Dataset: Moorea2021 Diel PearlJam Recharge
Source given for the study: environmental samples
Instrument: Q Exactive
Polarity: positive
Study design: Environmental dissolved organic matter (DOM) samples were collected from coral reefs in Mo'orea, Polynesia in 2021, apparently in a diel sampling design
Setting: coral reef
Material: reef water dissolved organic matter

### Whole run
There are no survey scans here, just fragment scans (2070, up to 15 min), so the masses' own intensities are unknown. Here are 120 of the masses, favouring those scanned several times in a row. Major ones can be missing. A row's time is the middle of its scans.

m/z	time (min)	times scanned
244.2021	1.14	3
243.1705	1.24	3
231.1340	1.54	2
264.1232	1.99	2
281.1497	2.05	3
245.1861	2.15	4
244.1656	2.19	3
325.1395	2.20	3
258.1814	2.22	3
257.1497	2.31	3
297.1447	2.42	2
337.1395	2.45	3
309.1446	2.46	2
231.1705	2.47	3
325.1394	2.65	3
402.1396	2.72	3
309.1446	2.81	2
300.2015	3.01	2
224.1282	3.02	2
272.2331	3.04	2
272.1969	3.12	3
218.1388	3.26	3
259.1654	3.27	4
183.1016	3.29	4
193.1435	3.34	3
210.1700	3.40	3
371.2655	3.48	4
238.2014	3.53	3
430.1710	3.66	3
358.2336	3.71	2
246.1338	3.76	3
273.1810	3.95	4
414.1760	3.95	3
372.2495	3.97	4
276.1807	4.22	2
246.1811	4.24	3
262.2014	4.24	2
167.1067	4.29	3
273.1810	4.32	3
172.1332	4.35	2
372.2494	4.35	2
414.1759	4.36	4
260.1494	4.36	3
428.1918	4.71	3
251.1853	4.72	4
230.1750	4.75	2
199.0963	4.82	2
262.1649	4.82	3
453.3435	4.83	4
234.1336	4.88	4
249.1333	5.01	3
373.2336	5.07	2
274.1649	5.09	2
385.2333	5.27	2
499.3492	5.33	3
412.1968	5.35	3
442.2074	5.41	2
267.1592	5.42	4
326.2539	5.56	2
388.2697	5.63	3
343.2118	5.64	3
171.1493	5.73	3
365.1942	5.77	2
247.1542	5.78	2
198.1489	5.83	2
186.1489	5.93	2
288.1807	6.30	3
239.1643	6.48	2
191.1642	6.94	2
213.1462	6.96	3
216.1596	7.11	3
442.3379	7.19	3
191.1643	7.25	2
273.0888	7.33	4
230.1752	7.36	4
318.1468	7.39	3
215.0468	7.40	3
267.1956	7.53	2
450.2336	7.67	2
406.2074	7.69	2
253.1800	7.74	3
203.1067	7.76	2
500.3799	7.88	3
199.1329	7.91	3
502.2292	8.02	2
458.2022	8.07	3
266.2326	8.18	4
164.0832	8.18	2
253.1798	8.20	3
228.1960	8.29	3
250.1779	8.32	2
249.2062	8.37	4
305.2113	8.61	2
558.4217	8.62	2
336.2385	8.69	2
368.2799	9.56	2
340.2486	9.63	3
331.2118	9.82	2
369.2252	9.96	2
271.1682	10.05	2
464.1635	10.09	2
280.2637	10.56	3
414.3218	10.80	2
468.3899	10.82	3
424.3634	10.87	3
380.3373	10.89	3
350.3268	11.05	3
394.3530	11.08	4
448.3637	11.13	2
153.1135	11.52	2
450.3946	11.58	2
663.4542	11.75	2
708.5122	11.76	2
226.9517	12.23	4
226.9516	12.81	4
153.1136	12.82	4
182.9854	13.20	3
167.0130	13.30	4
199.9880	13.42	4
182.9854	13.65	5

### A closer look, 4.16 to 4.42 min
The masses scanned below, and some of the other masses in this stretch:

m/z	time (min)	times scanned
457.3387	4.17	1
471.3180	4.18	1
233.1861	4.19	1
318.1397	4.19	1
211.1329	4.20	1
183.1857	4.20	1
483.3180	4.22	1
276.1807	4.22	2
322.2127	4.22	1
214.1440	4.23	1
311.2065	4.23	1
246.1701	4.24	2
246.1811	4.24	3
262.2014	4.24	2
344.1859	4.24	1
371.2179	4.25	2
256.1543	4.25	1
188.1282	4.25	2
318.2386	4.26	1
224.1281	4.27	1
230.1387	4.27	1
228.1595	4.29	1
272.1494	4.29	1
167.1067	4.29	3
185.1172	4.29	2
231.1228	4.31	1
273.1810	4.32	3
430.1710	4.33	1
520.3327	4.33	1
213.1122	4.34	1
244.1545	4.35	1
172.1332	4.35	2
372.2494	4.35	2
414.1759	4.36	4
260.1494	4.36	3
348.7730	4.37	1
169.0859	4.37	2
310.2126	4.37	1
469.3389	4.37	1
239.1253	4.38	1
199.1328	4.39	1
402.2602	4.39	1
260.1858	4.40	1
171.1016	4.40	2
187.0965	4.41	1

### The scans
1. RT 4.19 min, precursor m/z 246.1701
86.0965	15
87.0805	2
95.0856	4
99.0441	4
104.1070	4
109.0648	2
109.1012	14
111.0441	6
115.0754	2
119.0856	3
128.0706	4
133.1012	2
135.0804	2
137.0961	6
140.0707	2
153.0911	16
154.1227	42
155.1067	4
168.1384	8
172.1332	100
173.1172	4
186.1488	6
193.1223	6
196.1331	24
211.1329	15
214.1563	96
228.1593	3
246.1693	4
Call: Composition C12H24NO4+; not identified further.
Peak assignments:
246.1693: C12H24NO4+ precursor
211.1329: C12H19O3+ (H2O + NH3 lost)
196.1331: C11H18NO2+
193.1223: C12H17O2+ (2 H2O + NH3 lost)
186.1488: C10H20NO2+ (C2H4O2 lost)
173.1172: C9H17O3+ (C3H7NO lost)
172.1332: C9H18NO2+ (C3H6O2 lost)
168.1384: C10H18NO+ (C2H6O3 lost)
155.1067: C9H15O2+ (C3H9NO2 lost)
154.1227: C9H16NO+ (C3H8O3 lost)
153.0911: C9H13O2+
137.0961: C9H13O+
111.0441: C6H7O2+
109.1012: C8H13+
86.0965: C5H12N+

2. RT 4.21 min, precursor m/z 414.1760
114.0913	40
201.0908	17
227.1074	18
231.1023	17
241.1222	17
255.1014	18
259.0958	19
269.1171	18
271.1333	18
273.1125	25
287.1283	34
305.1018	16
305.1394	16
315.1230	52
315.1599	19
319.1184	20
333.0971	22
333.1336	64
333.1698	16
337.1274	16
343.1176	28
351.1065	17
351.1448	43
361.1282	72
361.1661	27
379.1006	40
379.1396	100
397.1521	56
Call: Composition C19H28NO9+; not identified further.
Peak assignments:
379.1396: C19H23O8+ (H2O + NH3 lost)
361.1282: C19H21O7+ (2 H2O + NH3 lost)
351.1448: C18H23O7+ (CH5NO2 lost)
343.1176: C19H19O6+
333.1336: C18H21O6+
333.0971: C17H17O7+
319.1184: C17H19O6+
315.1230: C18H19O5+
305.1394: C17H21O5+
305.1018: C16H17O6+
287.1283: C17H19O4+
273.1125: C16H17O4+
271.1333: C17H19O3+
269.1171: C17H17O3+
255.1014: C16H15O3+
241.1222: C16H17O2+
231.1023: C14H15O3+
227.1074: C15H15O2+
201.0908: C13H13O2+

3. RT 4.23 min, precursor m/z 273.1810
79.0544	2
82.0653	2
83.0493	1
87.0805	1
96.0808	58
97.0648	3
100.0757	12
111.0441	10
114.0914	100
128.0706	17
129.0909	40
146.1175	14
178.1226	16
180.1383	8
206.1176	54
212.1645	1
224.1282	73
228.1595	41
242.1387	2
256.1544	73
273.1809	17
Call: Composition C13H25N2O4+; not identified further. Likely class: Fatty Acyls.
Peak assignments:
273.1809: C13H25N2O4+ precursor
256.1544: C13H22NO4+ (NH3 lost)
228.1595: C12H22NO3+ (CH3NO lost)
224.1282: C12H18NO3+
206.1176: C12H16NO2+
180.1383: C11H18NO+ (C2H7NO3 lost)
178.1226: C11H16NO+
146.1175: C7H16NO2+
129.0909: C7H13O2+
128.0706: C6H10NO2+
114.0914: C6H12NO+
111.0441: C6H7O2+
100.0757: C5H10NO+
96.0808: C6H10N+

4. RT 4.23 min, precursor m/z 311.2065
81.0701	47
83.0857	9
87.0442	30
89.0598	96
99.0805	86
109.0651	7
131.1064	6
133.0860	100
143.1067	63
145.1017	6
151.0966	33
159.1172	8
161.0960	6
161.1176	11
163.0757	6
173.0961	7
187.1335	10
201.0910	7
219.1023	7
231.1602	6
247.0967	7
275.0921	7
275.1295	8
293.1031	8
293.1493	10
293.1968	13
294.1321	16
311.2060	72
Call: Ion C14H31O7+, likely [M+H]+ of C14H30O7; structure open.
Peak assignments:
311.2060: C14H31O7+ precursor
293.1968: C14H29O6+ (H2O lost)
231.1602: C12H23O4+
163.0757: C10H11O2+
161.1176: C8H17O3+
161.0960: C11H13O+
159.1172: C12H15+
151.0966: C6H15O4+
145.1017: C11H13+
143.1067: C8H15O2+
133.0860: C6H13O3+
131.1064: C7H15O2+
109.0651: C7H9O+
99.0805: C6H11O+
89.0598: C4H9O2+
87.0442: C4H7O2+
83.0857: C6H11+
81.0701: C6H9+

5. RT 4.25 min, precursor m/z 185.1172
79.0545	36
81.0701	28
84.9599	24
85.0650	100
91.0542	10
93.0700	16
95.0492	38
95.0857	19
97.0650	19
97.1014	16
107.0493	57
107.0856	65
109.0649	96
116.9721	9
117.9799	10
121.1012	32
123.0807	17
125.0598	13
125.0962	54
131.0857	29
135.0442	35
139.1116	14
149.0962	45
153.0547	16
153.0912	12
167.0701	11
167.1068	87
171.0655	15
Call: Composition C10H17O3+; not identified further.
Peak assignments:
167.1068: C10H15O2+ (H2O lost)
153.0912: C9H13O2+ (CH4O lost)
149.0962: C10H13O+ (2 H2O lost)
139.1116: C9H15O+ (CH2O2 lost)
131.0857: C10H11+ (3 H2O lost)
125.0962: C8H13O+ (C2H4O2 lost)
125.0598: C7H9O2+ (C3H8O lost)
123.0807: C8H11O+ (C2H6O2 lost)
121.1012: C9H13+ (CH2O2 + H2O lost)
109.0649: C7H9O+ (C3H8O2 lost)
107.0856: C8H11+ (C2H6O3 lost)
107.0493: C7H7O+
97.1014: C7H13+ (C3H4O3 lost)
97.0650: C6H9O+ (C4H8O2 lost)
95.0857: C7H11+ (C3H6O3 lost)
95.0492: C6H7O+ (C4H10O2 lost)
93.0700: C7H9+ (C3H8O3 lost)
91.0542: C7H7+
85.0650: C5H9O+
81.0701: C6H9+
79.0545: C6H7+

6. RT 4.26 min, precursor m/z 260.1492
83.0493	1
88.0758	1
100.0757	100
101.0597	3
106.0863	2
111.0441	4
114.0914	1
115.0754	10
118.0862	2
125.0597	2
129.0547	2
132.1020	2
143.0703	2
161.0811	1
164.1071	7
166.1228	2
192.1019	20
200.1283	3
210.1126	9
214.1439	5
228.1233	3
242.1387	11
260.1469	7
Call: Ion C12H22NO5+, likely [M+H]+ of C12H21NO5; structure open.
Peak assignments:
260.1469: C12H22NO5+ precursor
242.1387: C12H20NO4+ (H2O lost)
214.1439: C11H20NO3+ (CH2O2 lost)
210.1126: C11H16NO3+
192.1019: C11H14NO2+
164.1071: C10H14NO+
115.0754: C6H11O2+
111.0441: C6H7O2+
100.0757: C5H10NO+
Structure candidates for C12H21NO5 [M+H]+, most likely first:
O=C(O)CCCCCC(=O)NCCCCC(=O)O (in silico) 0.11
6-(5-carboxypentylamino)-6-oxohexanoic acid, O=C(O)CCCCCNC(=O)CCCCC(=O)O 0.04
CC(C)C(NC(=O)CCCCCC(=O)O)C(=O)O (in silico) 0.03
not listed 0.82

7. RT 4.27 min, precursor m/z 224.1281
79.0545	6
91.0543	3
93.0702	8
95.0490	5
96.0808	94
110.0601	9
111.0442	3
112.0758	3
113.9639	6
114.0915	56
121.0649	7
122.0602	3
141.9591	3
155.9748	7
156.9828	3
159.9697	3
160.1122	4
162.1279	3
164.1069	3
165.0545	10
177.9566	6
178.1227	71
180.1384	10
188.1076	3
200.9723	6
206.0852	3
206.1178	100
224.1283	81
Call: Composition C12H18NO3+; not identified further.
Peak assignments:
224.1283: C12H18NO3+ precursor
206.1178: C12H16NO2+ (H2O lost)
180.1384: C11H18NO+ (CO2 lost)
178.1227: C11H16NO+ (CH2O2 lost)
165.0545: C9H9O3+ (C3H9N lost)
121.0649: C8H9O+
114.0915: C6H12NO+
110.0601: C6H8NO+
96.0808: C6H10N+
95.0490: C6H7O+
93.0702: C7H9+
79.0545: C6H7+

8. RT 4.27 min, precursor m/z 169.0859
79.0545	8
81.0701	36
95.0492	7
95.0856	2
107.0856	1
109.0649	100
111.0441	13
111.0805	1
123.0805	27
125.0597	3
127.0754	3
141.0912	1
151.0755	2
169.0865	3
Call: Level 3: related to the [M+H-H2O]+ ion of Vanylglycol, COc1cc(C(O)CO)ccc1O, with +H2 (+2.0157 Da). Ion formula C9H13O3+. The formula is firmer than the structure.
Peak assignments:
169.0865: C9H13O3+ precursor
151.0755: C9H11O2+ (H2O lost)
127.0754: C7H11O2+ (C2H2O lost)
125.0597: C7H9O2+ (C2H4O lost)
123.0805: C8H11O+ (CH2O2 lost)
111.0441: C6H7O2+ (C3H6O lost)
109.0649: C7H9O+ (C2H4O2 lost)
95.0492: C6H7O+ (C3H6O2 lost)
81.0701: C6H9+ (C3H4O3 lost)
79.0545: C6H7+ (C3H6O3 lost)

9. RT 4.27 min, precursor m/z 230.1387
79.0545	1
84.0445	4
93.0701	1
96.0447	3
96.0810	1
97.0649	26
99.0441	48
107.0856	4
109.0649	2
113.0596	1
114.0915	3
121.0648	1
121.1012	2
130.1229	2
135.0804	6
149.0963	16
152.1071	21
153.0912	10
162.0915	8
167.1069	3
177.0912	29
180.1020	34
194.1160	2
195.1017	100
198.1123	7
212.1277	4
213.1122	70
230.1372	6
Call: Composition C11H20NO4+; not identified further. Likely class: Lactones.
Peak assignments:
230.1372: C11H20NO4+ precursor
213.1122: C11H17O4+ (NH3 lost)
212.1277: C11H18NO3+ (H2O lost)
198.1123: C10H16NO3+ (CH4O lost)
195.1017: C11H15O3+ (H2O + NH3 lost)
180.1020: C10H14NO2+
177.0912: C11H13O2+ (2 H2O + NH3 lost)
162.0915: C10H12NO+
153.0912: C9H13O2+ (C2H7NO2 lost)
152.1071: C9H14NO+ (C2H6O3 lost)
149.0963: C10H13O+
135.0804: C9H11O+
99.0441: C5H7O2+
97.0649: C6H9O+

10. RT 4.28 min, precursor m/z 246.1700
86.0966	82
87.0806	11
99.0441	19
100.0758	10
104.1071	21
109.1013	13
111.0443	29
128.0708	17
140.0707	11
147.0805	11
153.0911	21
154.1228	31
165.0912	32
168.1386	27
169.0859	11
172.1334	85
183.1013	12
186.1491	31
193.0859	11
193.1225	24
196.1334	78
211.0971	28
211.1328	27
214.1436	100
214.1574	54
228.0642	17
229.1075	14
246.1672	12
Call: Composition C12H24NO4+; not identified further.
Peak assignments:
214.1436: C11H20NO3+ (CH4O lost)
211.1328: C12H19O3+ (H2O + NH3 lost)
196.1334: C11H18NO2+
193.1225: C12H17O2+ (2 H2O + NH3 lost)
186.1491: C10H20NO2+ (C2H4O2 lost)
183.1013: C10H15O3+
172.1334: C9H18NO2+ (C3H6O2 lost)
169.0859: C9H13O3+
168.1386: C10H18NO+ (C2H6O3 lost)
165.0912: C10H13O2+
154.1228: C9H16NO+ (C3H8O3 lost)
153.0911: C9H13O2+
147.0805: C10H11O+
128.0708: C6H10NO2+
111.0443: C6H7O2+
109.1013: C8H13+
104.1071: C5H14NO+
100.0758: C5H10NO+
99.0441: C5H7O2+
87.0806: C5H11O+
86.0966: C5H12N+

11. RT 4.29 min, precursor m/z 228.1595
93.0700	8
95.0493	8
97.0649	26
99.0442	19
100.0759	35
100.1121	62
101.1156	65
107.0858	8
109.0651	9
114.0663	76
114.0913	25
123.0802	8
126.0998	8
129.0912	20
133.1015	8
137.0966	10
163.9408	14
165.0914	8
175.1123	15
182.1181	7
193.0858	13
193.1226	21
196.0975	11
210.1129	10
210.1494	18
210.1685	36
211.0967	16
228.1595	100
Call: Composition C12H22NO3+; not identified further.
Peak assignments:
228.1595: C12H22NO3+ precursor
210.1494: C12H20NO2+ (H2O lost)
193.1226: C12H17O2+ (H2O + NH3 lost)
182.1181: C10H16NO2+ (C2H6O lost)
175.1123: C12H15O+ (2 H2O + NH3 lost)
165.0914: C10H13O2+
137.0966: C9H13O+ (C3H9NO2 lost)
133.1015: C10H13+
129.0912: C7H13O2+ (C5H9NO lost)
123.0802: C8H11O+
114.0913: C6H12NO+
109.0651: C7H9O+
107.0858: C8H11+
100.1121: C6H14N+
100.0759: C5H10NO+
99.0442: C5H7O2+
97.0649: C6H9O+
95.0493: C6H7O+
93.0700: C7H9+

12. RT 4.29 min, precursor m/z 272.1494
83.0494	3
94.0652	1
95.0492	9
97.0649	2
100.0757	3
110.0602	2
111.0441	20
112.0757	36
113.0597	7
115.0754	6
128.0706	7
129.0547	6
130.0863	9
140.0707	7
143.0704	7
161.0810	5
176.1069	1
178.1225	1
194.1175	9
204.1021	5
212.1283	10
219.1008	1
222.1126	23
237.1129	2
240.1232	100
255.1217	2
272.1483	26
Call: Composition C13H22NO5+; not identified further.
Peak assignments:
272.1483: C13H22NO5+ precursor
240.1232: C12H18NO4+ (CH4O lost)
222.1126: C12H16NO3+
212.1283: C11H18NO3+ (C2H4O2 lost)
204.1021: C12H14NO2+
194.1175: C11H16NO2+ (C2H6O3 lost)
161.0810: C7H13O4+
143.0704: C7H11O3+
140.0707: C7H10NO2+
130.0863: C6H12NO2+
129.0547: C6H9O3+
128.0706: C6H10NO2+
115.0754: C6H11O2+
113.0597: C6H9O2+
112.0757: C6H10NO+
111.0441: C6H7O2+
95.0492: C6H7O+

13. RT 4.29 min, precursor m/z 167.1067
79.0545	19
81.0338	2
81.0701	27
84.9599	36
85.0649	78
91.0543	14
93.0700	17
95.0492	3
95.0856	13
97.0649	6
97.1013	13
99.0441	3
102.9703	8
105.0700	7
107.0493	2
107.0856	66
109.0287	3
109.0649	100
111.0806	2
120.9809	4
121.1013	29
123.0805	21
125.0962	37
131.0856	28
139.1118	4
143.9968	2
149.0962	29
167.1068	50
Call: Composition C10H15O2+; not identified further.
Peak assignments:
167.1068: C10H15O2+ precursor
149.0962: C10H13O+ (H2O lost)
139.1118: C9H15O+ (CO lost)
131.0856: C10H11+ (2 H2O lost)
125.0962: C8H13O+ (C2H2O lost)
123.0805: C8H11O+ (C2H4O lost)
121.1013: C9H13+ (CH2O2 lost)
109.0649: C7H9O+ (C3H6O lost)
107.0856: C8H11+ (C2H4O2 lost)
105.0700: C8H9+ (C2H6O2 lost)
97.1013: C7H13+ (C3H2O2 lost)
97.0649: C6H9O+ (C4H6O lost)
95.0856: C7H11+ (C3H4O2 lost)
93.0700: C7H9+ (C3H6O2 lost)
91.0543: C7H7+ (C3H8O2 lost)
85.0649: C5H9O+ (C5H6O lost)
81.0701: C6H9+ (C4H6O2 lost)
79.0545: C6H7+ (C4H8O2 lost)

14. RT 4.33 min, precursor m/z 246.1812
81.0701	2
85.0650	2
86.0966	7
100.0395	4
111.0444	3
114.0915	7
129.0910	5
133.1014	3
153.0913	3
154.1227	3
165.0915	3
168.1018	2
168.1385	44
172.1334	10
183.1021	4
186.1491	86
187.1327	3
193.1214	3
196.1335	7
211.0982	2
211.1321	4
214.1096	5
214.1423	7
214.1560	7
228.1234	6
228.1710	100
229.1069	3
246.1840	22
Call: Ion C11H24N3O3+, likely [M+H]+ of C11H23N3O3; structure open.
Peak assignments:
246.1840: C11H24N3O3+ precursor
228.1710: C11H22N3O2+ (H2O lost)
214.1560: C10H20N3O2+ (CH4O lost)
186.1491: C10H20NO2+ (CH4N2O lost)
172.1334: C9H18NO2+ (C2H6N2O lost)
168.1385: C10H18NO+ (CH6N2O2 lost)
129.0910: C7H13O2+
114.0915: C6H12NO+
86.0966: C5H12N+

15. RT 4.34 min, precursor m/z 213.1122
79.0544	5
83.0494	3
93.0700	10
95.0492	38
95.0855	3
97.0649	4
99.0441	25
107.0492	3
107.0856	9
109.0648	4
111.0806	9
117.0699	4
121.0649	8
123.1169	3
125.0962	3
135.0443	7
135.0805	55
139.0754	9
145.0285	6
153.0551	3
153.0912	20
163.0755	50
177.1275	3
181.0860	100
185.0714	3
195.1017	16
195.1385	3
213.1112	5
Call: Composition C11H17O4+; not identified further.
Peak assignments:
213.1112: C11H17O4+ precursor
195.1017: C11H15O3+ (H2O lost)
181.0860: C10H13O3+ (CH4O lost)
163.0755: C10H11O2+
153.0912: C9H13O2+ (C2H4O2 lost)
139.0754: C8H11O2+ (C3H6O2 lost)
135.0805: C9H11O+ (C2H6O3 lost)
135.0443: C8H7O2+
121.0649: C8H9O+ (C3H8O3 lost)
117.0699: C9H9+
111.0806: C7H11O+
109.0648: C7H9O+
107.0856: C8H11+
99.0441: C5H7O2+
95.0492: C6H7O+
93.0700: C7H9+
79.0544: C6H7+

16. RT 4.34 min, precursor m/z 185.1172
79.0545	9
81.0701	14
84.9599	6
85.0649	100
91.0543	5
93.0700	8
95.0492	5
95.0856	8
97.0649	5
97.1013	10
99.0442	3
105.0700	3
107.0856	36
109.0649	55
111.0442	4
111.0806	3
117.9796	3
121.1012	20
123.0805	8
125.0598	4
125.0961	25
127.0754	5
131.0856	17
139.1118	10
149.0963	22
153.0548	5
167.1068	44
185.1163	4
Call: Composition C10H17O3+; not identified further.
Peak assignments:
185.1163: C10H17O3+ precursor
167.1068: C10H15O2+ (H2O lost)
149.0963: C10H13O+ (2 H2O lost)
139.1118: C9H15O+ (CH2O2 lost)
131.0856: C10H11+ (3 H2O lost)
127.0754: C7H11O2+ (C3H6O lost)
125.0961: C8H13O+ (C2H4O2 lost)
123.0805: C8H11O+ (C2H6O2 lost)
121.1012: C9H13+ (CH2O2 + H2O lost)
109.0649: C7H9O+ (C3H8O2 lost)
107.0856: C8H11+ (C2H6O3 lost)
97.1013: C7H13+ (C3H4O3 lost)
97.0649: C6H9O+ (C4H8O2 lost)
95.0856: C7H11+ (C3H6O3 lost)
95.0492: C6H7O+ (C4H10O2 lost)
93.0700: C7H9+ (C3H8O3 lost)
91.0543: C7H7+
85.0649: C5H9O+
81.0701: C6H9+
79.0545: C6H7+

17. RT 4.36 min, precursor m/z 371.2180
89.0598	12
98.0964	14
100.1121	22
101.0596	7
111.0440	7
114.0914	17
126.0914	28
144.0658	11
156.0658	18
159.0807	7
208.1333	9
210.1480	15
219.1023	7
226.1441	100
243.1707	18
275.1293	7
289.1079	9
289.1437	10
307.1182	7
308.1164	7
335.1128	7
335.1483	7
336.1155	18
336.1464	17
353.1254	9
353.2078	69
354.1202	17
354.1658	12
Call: Tentative composition C18H31N2O6+.
Peak assignments:
353.2078: C18H29N2O5+ (H2O lost)
289.1437: C17H21O4+
243.1707: C12H23N2O3+
226.1441: C12H20NO3+
208.1333: C12H18NO2+
159.0807: C11H11O+
156.0658: C7H10NO3+
144.0658: C6H10NO3+
126.0914: C7H12NO+
114.0914: C6H12NO+
111.0440: C6H7O2+
101.0596: C5H9O2+
100.1121: C6H14N+
98.0964: C6H12N+
89.0598: C4H9O2+

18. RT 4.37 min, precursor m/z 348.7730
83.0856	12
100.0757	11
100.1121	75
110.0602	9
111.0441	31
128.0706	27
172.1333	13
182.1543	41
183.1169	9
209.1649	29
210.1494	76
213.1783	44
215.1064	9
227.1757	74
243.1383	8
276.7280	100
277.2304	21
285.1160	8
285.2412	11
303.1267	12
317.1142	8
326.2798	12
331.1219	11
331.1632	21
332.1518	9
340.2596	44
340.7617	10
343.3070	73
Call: By mass alone: 128.0706 C6H10NO2+, 111.0441 C6H7O2+, 110.0602 C6H8NO+, 100.1121 C6H14N+, 100.0757 C5H10NO+, 83.0856 C6H11+.

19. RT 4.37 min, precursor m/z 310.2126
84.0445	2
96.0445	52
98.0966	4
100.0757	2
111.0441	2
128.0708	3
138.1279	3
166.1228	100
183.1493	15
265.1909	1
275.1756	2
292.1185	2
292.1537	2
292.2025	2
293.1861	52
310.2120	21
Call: Composition C16H28N3O3+; not identified further.
Peak assignments:
310.2120: C16H28N3O3+ precursor
293.1861: C16H25N2O3+ (NH3 lost)
183.1493: C10H19N2O+
166.1228: C10H16NO+
96.0445: C5H6NO+

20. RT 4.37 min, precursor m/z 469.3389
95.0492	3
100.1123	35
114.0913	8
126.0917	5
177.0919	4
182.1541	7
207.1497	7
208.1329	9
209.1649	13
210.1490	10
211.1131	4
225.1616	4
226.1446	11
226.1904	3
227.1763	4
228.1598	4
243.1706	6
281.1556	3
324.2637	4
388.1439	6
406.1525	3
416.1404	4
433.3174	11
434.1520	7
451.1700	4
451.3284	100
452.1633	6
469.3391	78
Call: Ion C24H45N4O5+, likely [M+H]+ of C24H44N4O5; structure open. Likely class: Lactams.
Peak assignments:
469.3391: C24H45N4O5+ precursor
451.3284: C24H43N4O4+ (H2O lost)
433.3174: C24H41N4O3+ (2 H2O lost)
243.1706: C12H23N2O3+
228.1598: C12H22NO3+
227.1763: C12H23N2O2+
226.1446: C12H20NO3+
210.1490: C12H20NO2+
209.1649: C12H21N2O+
208.1329: C12H18NO2+
207.1497: C12H19N2O+
182.1541: C11H20NO+
126.0917: C7H12NO+
114.0913: C6H12NO+
100.1123: C6H14N+

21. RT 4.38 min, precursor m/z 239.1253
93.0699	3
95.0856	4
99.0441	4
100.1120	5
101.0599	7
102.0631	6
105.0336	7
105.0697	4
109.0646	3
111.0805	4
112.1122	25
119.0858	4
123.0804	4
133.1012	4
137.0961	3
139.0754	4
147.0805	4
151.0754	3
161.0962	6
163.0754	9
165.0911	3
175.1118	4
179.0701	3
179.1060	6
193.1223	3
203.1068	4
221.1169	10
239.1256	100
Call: Ion C11H20NaO4+, likely [M+Na]+ of C11H20O4; structure open. Another ion of the same compound would help confirm this.
Peak assignments:
239.1256: C11H20NaO4+ precursor
179.1060: C11H15O2+
165.0911: C10H13O2+
161.0962: C11H13O+
151.0754: C9H11O2+
147.0805: C10H11O+
139.0754: C8H11O2+
137.0961: C9H13O+
133.1012: C10H13+
123.0804: C8H11O+
119.0858: C9H11+
111.0805: C7H11O+
109.0646: C7H9O+
105.0697: C8H9+
105.0336: C7H5O+
101.0599: C5H9O2+
99.0441: C5H7O2+
95.0856: C7H11+
93.0699: C7H9+

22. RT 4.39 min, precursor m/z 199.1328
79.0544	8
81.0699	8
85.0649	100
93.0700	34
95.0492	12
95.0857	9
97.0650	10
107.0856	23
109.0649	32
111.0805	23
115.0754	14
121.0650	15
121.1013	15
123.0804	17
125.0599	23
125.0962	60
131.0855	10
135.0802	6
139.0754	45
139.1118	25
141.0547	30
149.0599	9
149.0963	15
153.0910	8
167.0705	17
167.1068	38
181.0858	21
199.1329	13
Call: Composition C11H19O3+; not identified further.
Peak assignments:
199.1329: C11H19O3+ precursor
167.1068: C10H15O2+ (CH4O lost)
153.0910: C9H13O2+ (C2H6O lost)
149.0963: C10H13O+
141.0547: C7H9O3+ (C4H10 lost)
139.1118: C9H15O+ (C2H4O2 lost)
139.0754: C8H11O2+ (C3H8O lost)
135.0802: C9H11O+
131.0855: C10H11+
125.0962: C8H13O+ (C3H6O2 lost)
125.0599: C7H9O2+ (C4H10O lost)
123.0804: C8H11O+ (C3H8O2 lost)
121.1013: C9H13+ (C2H6O3 lost)
121.0650: C8H9O+
115.0754: C6H11O2+ (C5H8O lost)
111.0805: C7H11O+ (C4H8O2 lost)
109.0649: C7H9O+ (C4H10O2 lost)
107.0856: C8H11+ (C3H8O3 lost)
97.0650: C6H9O+
95.0857: C7H11+
95.0492: C6H7O+
93.0700: C7H9+
85.0649: C5H9O+
81.0699: C6H9+
79.0544: C6H7+

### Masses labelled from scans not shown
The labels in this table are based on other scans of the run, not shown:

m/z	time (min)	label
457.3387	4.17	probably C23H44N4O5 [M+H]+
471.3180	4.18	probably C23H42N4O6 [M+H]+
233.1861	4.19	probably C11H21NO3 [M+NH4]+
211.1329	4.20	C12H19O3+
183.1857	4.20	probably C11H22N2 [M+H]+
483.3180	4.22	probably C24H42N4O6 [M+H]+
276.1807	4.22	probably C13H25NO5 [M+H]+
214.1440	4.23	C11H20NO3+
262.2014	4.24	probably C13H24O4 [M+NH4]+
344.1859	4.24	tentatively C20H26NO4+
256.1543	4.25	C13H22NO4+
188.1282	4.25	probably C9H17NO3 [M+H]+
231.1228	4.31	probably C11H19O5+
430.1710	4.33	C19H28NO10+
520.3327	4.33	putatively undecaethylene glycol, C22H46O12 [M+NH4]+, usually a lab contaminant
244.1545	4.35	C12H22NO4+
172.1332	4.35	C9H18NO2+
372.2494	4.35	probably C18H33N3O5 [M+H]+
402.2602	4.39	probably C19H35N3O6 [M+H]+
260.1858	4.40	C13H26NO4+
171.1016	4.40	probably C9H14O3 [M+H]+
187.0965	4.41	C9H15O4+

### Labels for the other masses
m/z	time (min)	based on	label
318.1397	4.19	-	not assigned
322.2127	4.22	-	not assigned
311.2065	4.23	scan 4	probably C14H30O7 [M+H]+
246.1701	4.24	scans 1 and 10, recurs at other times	C12H24NO4+ (perhaps background, or a peak's tail)
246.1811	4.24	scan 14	probably C11H23N3O3 [M+H]+
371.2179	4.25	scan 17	tentatively C18H31N2O6+
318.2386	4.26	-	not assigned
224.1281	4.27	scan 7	C12H18NO3+
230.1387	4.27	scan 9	C11H20NO4+
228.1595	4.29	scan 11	C12H22NO3+
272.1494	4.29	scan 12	C13H22NO5+
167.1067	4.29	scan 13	C10H15O2+
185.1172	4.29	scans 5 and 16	C10H17O3+
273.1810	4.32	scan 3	C13H25N2O4+
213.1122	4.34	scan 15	C11H17O4+
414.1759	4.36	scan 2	C19H28NO9+
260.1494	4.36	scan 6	probably C12H21NO5 [M+H]+
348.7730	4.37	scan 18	not assigned
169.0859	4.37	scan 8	C9H13O3+
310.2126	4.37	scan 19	C16H28N3O3+
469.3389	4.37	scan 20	probably C24H44N4O5 [M+H]+
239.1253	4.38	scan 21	probably C11H20O4 [M+Na]+
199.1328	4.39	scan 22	C11H19O3+